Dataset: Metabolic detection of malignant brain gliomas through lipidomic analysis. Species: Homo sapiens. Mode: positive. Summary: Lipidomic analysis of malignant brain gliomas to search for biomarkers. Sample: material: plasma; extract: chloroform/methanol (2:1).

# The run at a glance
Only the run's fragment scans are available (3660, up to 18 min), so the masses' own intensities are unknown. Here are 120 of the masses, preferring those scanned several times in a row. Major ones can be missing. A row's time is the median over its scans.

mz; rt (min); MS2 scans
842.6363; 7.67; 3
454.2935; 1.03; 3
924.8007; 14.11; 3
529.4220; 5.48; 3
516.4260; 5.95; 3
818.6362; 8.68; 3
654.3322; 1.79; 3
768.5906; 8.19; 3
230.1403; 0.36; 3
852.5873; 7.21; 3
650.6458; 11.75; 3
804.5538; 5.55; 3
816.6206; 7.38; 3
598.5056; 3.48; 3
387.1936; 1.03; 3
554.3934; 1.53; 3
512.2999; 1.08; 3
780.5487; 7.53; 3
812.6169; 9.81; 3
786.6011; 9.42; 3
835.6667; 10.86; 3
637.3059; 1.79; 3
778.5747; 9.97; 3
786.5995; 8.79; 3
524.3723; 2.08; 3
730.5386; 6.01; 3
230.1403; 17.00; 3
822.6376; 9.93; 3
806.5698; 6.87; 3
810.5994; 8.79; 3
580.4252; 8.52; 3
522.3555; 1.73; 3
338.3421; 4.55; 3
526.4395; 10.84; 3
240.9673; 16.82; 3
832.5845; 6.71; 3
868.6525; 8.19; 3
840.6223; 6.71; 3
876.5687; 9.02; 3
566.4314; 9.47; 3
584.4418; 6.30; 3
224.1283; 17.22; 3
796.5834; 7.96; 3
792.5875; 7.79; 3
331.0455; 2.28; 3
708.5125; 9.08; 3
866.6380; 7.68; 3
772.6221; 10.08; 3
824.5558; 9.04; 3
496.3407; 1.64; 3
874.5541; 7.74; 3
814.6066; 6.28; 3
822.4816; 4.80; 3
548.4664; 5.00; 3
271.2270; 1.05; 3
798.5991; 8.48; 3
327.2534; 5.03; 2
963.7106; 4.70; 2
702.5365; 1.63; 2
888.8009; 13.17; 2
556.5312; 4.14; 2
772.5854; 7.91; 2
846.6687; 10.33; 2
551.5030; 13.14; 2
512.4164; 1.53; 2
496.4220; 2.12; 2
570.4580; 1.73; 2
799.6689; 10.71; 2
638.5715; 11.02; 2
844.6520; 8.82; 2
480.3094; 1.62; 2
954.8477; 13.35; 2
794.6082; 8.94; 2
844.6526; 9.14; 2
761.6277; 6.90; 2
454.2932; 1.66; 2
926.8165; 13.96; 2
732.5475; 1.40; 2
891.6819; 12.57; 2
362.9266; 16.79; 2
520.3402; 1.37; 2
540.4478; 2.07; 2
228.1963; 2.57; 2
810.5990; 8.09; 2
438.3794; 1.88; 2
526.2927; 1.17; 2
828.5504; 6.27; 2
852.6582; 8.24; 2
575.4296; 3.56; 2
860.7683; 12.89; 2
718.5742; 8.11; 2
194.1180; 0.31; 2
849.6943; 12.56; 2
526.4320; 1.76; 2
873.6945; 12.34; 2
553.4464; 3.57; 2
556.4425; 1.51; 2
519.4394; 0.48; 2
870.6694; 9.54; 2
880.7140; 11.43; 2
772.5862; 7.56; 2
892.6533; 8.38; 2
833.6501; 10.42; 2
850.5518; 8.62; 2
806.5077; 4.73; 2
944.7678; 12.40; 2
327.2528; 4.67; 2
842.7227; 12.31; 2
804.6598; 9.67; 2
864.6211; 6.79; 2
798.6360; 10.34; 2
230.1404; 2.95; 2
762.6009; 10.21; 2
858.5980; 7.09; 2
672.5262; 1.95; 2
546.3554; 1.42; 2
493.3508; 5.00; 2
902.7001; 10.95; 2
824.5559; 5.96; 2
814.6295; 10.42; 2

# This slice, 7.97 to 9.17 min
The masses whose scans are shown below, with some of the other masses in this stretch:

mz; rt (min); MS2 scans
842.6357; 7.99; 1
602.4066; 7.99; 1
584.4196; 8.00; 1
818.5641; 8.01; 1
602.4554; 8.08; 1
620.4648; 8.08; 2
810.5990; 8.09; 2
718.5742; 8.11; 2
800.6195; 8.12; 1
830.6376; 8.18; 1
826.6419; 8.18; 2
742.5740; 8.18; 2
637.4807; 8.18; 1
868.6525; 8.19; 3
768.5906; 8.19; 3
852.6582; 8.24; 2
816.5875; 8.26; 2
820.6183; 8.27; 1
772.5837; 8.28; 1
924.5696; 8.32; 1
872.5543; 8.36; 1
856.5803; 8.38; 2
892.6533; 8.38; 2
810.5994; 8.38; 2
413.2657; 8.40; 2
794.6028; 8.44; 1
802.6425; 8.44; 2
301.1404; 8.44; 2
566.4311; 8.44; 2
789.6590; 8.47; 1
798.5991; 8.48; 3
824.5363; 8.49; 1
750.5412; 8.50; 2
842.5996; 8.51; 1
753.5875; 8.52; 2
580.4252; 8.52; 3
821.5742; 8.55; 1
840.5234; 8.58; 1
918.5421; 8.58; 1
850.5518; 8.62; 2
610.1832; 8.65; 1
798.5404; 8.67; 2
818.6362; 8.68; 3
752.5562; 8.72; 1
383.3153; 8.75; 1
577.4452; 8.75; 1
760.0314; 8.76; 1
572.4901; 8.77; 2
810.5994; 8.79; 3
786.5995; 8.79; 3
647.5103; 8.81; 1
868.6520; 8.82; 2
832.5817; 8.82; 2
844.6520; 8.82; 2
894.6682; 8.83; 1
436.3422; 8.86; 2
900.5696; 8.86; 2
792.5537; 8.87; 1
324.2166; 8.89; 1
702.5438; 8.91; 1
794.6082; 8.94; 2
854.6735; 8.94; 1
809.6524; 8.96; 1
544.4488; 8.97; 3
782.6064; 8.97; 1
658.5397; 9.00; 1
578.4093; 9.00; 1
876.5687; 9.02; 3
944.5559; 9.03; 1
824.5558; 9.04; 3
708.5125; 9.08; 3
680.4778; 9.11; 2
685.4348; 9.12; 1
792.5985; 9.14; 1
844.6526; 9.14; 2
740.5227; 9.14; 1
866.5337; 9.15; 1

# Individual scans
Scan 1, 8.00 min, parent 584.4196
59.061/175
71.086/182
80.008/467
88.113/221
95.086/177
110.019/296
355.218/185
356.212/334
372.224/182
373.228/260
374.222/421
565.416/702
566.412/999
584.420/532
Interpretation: Losses from the precursor: H2O to 566.412. Fragments with one fitting formula: 95.086 C7H11+, 88.113 C5H14N+, 71.086 C5H11+, 59.061 C2H7N2+.

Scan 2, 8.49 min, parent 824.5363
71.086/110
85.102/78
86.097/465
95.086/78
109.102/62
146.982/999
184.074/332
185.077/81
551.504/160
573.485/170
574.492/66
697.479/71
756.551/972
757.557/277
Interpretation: Fragments with one fitting formula: 109.102 C8H13+, 95.086 C7H11+, 86.097 C5H12N+, 85.102 C6H13+, 71.086 C5H11+.

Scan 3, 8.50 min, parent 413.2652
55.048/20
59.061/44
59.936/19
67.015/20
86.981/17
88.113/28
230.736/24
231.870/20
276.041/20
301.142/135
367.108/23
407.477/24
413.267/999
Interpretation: Composition C24H38NaO4+; not identified further. A better scan would help confirm this.

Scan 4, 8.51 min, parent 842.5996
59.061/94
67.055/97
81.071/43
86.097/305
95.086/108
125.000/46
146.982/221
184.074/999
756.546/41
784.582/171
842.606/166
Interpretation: Fragments with one fitting formula: 95.086 C7H11+, 86.097 C5H12N+, 67.055 C5H7+, 59.061 C2H7N2+.

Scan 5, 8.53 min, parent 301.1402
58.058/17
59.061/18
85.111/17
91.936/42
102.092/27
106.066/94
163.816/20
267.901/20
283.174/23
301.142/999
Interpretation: Tentative composition C16H22NaO4+. May be an in-source fragment.

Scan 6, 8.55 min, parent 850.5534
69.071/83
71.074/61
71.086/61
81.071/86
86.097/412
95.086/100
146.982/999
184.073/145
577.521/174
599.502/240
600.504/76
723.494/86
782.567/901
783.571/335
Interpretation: Fragments with one fitting formula: 95.086 C7H11+, 86.097 C5H12N+, 81.071 C6H9+, 71.086 C5H11+, 69.071 C5H9+.

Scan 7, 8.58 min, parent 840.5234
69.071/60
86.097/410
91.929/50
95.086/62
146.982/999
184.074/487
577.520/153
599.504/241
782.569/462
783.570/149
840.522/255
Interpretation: Fragments with one fitting formula: 95.086 C7H11+, 86.097 C5H12N+, 69.071 C5H9+.

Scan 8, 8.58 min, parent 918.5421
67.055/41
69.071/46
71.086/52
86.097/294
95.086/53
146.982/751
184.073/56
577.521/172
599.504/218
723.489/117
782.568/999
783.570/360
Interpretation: Fragments with one fitting formula: 95.086 C7H11+, 86.097 C5H12N+, 71.086 C5H11+.

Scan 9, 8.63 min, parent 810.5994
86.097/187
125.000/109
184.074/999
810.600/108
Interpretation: Level 3: PC 38:4 | C46H84NO8P | [M+H]+.
Peaks:
  86.097 = C5H12N+
  125.000 = C2H6O4P+
  184.074 = C5H15NO4P+
  810.600 = C46H85NO8P+ (precursor)

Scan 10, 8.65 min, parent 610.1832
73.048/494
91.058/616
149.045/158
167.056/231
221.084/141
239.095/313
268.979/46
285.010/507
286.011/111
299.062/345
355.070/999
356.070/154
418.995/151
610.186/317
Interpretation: Reads as siloxane background ion. Estimated probability 0.95.

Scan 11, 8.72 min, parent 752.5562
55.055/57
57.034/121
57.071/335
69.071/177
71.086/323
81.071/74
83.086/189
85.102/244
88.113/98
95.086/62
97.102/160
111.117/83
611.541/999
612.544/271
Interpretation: Tentative composition C43H79NO7P+. Estimated probability 0.77. Class: Glycerophospholipids.
Peaks:
  55.055 = C4H7+
  57.034 = C3H5O+
  57.071 = C4H9+
  69.071 = C5H9+
  71.086 = C5H11+
  81.071 = C6H9+
  83.086 = C6H11+
  85.102 = C6H13+
  88.113 = C5H14N+
  95.086 = C7H11+
  97.102 = C7H13+
  111.117 = C8H15+
  611.541 = C41H71O3+

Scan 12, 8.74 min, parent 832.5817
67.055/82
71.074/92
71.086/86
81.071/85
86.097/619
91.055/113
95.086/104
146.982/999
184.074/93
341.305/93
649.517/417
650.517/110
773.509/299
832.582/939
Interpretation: Elutes with scan 9, and the two masses fit one molecule, C46H84NO8P, as [M+H]+ there and [M+Na]+ here. So this ion is probably C46H84NNaO8P+.
Peaks:
  67.055 = C5H7+
  71.086 = C5H11+
  81.071 = C6H9+
  86.097 = C5H12N+
  91.055 = C7H7+
  95.086 = C7H11+
  146.982 = C2H5NaO4P+
  832.582 = C46H84NNaO8P+ (precursor)

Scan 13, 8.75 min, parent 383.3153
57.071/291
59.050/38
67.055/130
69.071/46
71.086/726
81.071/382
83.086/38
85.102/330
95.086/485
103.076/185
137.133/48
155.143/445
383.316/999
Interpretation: Ion C23H43O4+, likely [M+H-H2O]+ of C23H44O5; structure open. Estimated probability 0.71. Class: Glycerolipids.
Peaks:
  57.071 = C4H9+
  59.050 = C3H7O+
  67.055 = C5H7+
  69.071 = C5H9+
  71.086 = C5H11+
  81.071 = C6H9+
  83.086 = C6H11+
  85.102 = C6H13+
  95.086 = C7H11+
  103.076 = C5H11O2+
  137.133 = C10H17+
  155.143 = C10H19O+
  383.316 = C23H43O4+ (precursor)

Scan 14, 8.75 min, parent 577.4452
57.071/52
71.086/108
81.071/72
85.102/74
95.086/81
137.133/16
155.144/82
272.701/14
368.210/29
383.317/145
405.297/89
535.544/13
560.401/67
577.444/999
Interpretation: Tentative composition C33H62NaO6+.
Peaks:
  57.071 = C4H9+
  71.086 = C5H11+
  81.071 = C6H9+
  85.102 = C6H13+
  95.086 = C7H11+
  137.133 = C10H17+
  155.144 = C10H19O+
  577.444 = C33H62NaO6+ (precursor)

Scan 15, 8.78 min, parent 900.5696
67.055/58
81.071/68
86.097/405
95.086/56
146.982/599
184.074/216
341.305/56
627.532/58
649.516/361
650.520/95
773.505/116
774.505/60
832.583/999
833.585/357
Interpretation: Fragments with one fitting formula: 95.086 C7H11+, 86.097 C5H12N+, 81.071 C6H9+, 67.055 C5H7+.

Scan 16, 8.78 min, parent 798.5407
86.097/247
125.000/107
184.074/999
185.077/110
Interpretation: Probably PC 34:1, C42H82NO8P, as [M+K]+. This ion alone may not settle the call. Estimated probability 0.84.
Peaks:
  86.097 = C5H12N+

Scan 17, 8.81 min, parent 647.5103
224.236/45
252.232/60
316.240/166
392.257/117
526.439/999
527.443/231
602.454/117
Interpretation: Losses from the precursor: C2H7N to 602.454. Tentative formulas, best first: C37H67N4O5+, score 0.08.

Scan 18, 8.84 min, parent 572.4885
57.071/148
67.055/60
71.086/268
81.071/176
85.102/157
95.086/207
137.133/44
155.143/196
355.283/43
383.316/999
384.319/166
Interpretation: Lipid: TG 30:0 (C33H62O6, [M+NH4]+).
Peaks:
  57.071 = C4H9+
  67.055 = C5H7+
  71.086 = C5H11+
  81.071 = C6H9+
  85.102 = C6H13+
  95.086 = C7H11+
  137.133 = C10H17+
  155.143 = C10H19O+
  383.316 = C23H43O4+

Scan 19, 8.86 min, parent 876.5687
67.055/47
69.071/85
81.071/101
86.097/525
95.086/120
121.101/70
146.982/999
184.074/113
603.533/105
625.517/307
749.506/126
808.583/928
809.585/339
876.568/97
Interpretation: Fragments with one fitting formula: 121.101 C9H13+, 95.086 C7H11+, 86.097 C5H12N+, 81.071 C6H9+, 69.071 C5H9+.

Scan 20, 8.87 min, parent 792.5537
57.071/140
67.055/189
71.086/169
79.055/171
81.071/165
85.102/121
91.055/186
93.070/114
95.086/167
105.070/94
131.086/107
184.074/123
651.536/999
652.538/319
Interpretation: Composition C45H79NO8P+; not identified further. Estimated probability 0.99. Class: Glycerophospholipids.
Peaks:
  57.071 = C4H9+
  67.055 = C5H7+
  71.086 = C5H11+
  79.055 = C6H7+
  81.071 = C6H9+
  85.102 = C6H13+
  91.055 = C7H7+
  93.070 = C7H9+
  95.086 = C7H11+
  105.070 = C8H9+
  131.086 = C10H11+
  184.074 = C5H15NO4P+

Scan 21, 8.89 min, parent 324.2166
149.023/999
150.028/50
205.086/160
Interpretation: Tentatively 2-O-(3-methylbutyl) 1-O-pentyl benzene-1,2-dicarboxylate, CCCCCOC(=O)c1ccccc1C(=O)OCCC(C)C or a related isomer (C18H26O4, [M+NH4]+). Estimated probability 0.51. Class: Benzene and substituted derivatives.
Peaks:
  149.023 = C8H5O3+

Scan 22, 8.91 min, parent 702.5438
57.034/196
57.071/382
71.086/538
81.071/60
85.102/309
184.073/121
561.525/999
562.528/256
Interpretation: Tentative composition C39H77NO7P+. Estimated probability 0.82. Class: Glycerophospholipids.
Peaks:
  57.034 = C3H5O+
  57.071 = C4H9+
  71.086 = C5H11+
  81.071 = C6H9+
  85.102 = C6H13+
  184.073 = C5H15NO4P+
  561.525 = C37H69O3+

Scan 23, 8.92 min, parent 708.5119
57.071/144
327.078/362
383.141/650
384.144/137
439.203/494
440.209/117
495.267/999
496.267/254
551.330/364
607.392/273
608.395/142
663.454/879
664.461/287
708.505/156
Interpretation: Losses from the precursor: C2H7N to 663.454. Fragments with one fitting formula: 57.071 C4H9+.

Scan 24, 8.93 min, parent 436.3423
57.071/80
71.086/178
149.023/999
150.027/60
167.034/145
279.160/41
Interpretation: Ion C26H46NO4+, likely [M+NH4]+ of C26H42O4; structure open. Estimated probability 0.93. Class: Benzene and substituted derivatives.
Peaks:
  57.071 = C4H9+
  71.086 = C5H11+
  149.023 = C8H5O3+
  167.034 = C8H7O4+
  279.160 = C16H23O4+
Possible structures for C26H42O4 [M+NH4]+ (probability):
  Dinonyl phthalate, CCCCCCCCCOC(=O)c1ccccc1C(=O)OCCCCCCCCC: 11%
  Octyl decyl phthalate, CCCCCCCCCCOC(=O)c1ccccc1C(=O)OCCCCCCCC: 5%
  1-O-heptyl 2-O-undecyl benzene-1,2-dicarboxylate, CCCCCCCCCCCOC(=O)c1ccccc1C(=O)OCCCCCCC: 4%
  bis(2-ethylheptyl) benzene-1,2-dicarboxylate, CCCCCC(CC)COC(=O)c1ccccc1C(=O)OCC(CC)CCCCC: 3%
  none of these: 77%

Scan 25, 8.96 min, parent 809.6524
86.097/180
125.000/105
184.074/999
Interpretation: Lipid SM 42:4;O2 (C47H89N2O6P, [M+H]+); chains and positions are not fixed. This ion alone may not settle the call. Estimated probability 0.91.
Peaks:
  86.097 = C5H12N+
  125.000 = C2H6O4P+
  184.074 = C5H15NO4P+

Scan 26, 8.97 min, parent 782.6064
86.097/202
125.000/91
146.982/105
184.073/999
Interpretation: Tentative composition C45H85NO7P+. Estimated probability 0.85.
Peaks:
  86.097 = C5H12N+
  125.000 = C2H6O4P+
  184.073 = C5H15NO4P+

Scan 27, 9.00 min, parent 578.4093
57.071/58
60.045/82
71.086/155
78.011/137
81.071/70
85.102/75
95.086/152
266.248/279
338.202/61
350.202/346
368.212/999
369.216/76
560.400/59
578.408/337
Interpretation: Level 4: C30H61NO5P2 | [M+H]+.
Peaks:
  57.071 = C4H9+
  60.045 = C2H6NO+
  71.086 = C5H11+
  81.071 = C6H9+
  85.102 = C6H13+
  95.086 = C7H11+
  266.248 = C17H32NO+
  338.202 = C15H34NO3P2+
  350.202 = C16H34NO3P2+
  368.212 = C16H36NO4P2+
  560.400 = C30H60NO4P2+
  578.408 = C30H62NO5P2+ (precursor)

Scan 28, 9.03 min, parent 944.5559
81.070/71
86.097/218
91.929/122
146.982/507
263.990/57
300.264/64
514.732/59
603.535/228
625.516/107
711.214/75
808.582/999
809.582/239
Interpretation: Fragments with one fitting formula: 86.097 C5H12N+, 81.070 C6H9+. Often a marker: 86.097 (leucine or isoleucine immonium); isomers are possible.

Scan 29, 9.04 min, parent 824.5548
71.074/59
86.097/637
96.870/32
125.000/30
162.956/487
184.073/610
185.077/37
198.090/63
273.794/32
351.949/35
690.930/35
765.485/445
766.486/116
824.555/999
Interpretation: Losses from the precursor: C3H9N to 765.485. Fragments with one fitting formula: 86.097 C5H12N+.

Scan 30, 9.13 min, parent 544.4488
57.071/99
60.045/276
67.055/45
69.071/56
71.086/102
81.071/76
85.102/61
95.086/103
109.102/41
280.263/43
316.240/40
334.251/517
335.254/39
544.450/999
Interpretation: Tentative formulas, best first: C31H63NO4P+, score 0.75; C33H58N3O3+, score 0.08. The first would be C31H62NO4P as [M+H]+. Assuming C31H63NO4P+: peaks explained: 334.251 C17H37NO3P+, 280.263 C18H34NO+, 109.102 C8H13+, 95.086 C7H11+, 85.102 C6H13+, 81.071 C6H9+, 71.086 C5H11+, 69.071 C5H9+, 67.055 C5H7+, 60.045 C2H6NO+, 57.071 C4H9+.

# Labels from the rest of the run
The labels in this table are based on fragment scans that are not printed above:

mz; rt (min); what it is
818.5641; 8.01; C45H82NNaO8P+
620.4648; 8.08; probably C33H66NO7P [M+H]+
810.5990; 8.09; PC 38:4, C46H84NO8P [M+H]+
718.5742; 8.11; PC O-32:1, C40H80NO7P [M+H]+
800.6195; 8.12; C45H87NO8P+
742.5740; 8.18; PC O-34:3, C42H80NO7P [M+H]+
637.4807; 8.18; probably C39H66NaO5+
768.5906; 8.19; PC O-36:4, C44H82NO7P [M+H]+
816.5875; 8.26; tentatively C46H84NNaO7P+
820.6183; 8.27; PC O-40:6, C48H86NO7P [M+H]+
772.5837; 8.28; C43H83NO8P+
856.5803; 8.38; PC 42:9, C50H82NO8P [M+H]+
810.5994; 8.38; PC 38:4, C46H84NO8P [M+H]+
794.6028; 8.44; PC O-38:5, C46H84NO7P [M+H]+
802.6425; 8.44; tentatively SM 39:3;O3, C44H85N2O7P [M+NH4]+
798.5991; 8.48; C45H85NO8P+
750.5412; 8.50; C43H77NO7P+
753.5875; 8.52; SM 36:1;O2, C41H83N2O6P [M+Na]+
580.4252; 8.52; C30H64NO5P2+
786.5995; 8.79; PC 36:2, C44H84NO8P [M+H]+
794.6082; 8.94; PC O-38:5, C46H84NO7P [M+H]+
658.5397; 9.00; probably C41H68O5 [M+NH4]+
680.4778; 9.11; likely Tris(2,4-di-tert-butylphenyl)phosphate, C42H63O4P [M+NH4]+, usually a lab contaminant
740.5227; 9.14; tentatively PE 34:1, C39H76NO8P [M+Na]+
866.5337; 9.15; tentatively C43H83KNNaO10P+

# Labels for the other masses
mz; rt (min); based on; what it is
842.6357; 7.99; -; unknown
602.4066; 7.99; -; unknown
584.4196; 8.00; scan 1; unknown
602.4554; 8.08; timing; probably [M+H-H2O]+ of the molecule that gives 620.4648 (C33H66NO7P)
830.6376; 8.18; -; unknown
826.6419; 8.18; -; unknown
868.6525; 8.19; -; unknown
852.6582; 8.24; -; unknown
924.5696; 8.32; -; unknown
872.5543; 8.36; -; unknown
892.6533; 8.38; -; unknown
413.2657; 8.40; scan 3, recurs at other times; probably C24H38NaO4+ (perhaps background, or a peak's tail)
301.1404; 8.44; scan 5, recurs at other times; tentatively C16H22NaO4+ (perhaps background, or a peak's tail)
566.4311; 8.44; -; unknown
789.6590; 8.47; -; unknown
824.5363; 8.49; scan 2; unknown
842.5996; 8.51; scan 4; unknown
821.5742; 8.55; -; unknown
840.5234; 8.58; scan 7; unknown
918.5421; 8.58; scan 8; unknown
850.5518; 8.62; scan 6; unknown
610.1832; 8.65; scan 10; probably a siloxane background ion
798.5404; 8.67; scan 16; likely PC 34:1, C42H82NO8P [M+K]+
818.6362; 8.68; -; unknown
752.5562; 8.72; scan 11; tentatively C43H79NO7P+
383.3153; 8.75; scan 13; probably C23H44O5 [M+H-H2O]+
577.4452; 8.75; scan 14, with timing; probably [M+Na]+ of the molecule that gives 572.4901 (TG 30:0)
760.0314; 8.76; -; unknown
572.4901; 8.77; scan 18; TG 30:0, C33H62O6 [M+NH4]+
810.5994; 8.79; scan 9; PC 38:4, C46H84NO8P [M+H]+
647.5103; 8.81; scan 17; unknown
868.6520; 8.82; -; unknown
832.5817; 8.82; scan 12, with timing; probably [M+Na]+ of the molecule that gives 810.5994 (PC 38:4)
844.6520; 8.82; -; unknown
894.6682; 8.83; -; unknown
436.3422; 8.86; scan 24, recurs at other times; probably C26H42O4 [M+NH4]+ (perhaps background, or a peak's tail)
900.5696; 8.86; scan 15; unknown
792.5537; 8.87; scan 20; C45H79NO8P+
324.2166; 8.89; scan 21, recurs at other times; tentatively 2-O-(3-methylbutyl) 1-O-pentyl benzene-1,2-dicarboxylate or an isomer, C18H26O4 [M+NH4]+, usually a lab contaminant (perhaps background, or a peak's tail)
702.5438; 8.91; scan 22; tentatively C39H77NO7P+
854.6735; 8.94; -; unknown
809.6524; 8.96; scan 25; likely SM 42:4;O2, C47H89N2O6P [M+H]+
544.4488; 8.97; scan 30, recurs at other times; unknown (perhaps background, or a peak's tail)
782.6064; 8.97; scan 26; tentatively C45H85NO7P+
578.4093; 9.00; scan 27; probably C30H61NO5P2 [M+H]+
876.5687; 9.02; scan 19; unknown
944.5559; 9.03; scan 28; unknown
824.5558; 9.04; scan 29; unknown
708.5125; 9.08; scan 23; unknown
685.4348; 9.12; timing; probably [M+Na]+ of the molecule that gives 680.4778 (likely Tris(2,4-di-tert-butylphenyl)phosphate), usually a lab contaminant
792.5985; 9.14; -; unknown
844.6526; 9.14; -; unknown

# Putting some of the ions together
- At 8.08 min, 2 masses probably come from one molecule, C33H66NO7P: 620.4648 [M+H]+ and 602.4554 [M+H-H2O]+.
- At 8.77 min, 2 masses probably come from one molecule, TG 30:0 (C33H62O6): 572.4901 [M+NH4]+ and 577.4452 [M+Na]+.
- At 8.79 min, 2 masses probably come from one molecule, PC 38:4 (C46H84NO8P): 810.5994 [M+H]+ and 832.5817 [M+Na]+.
- At 9.11 min, 2 masses probably come from one molecule, likely Tris(2,4-di-tert-butylphenyl)phosphate (C42H63O4P), usually a lab contaminant: 680.4778 [M+NH4]+ and 685.4348 [M+Na]+.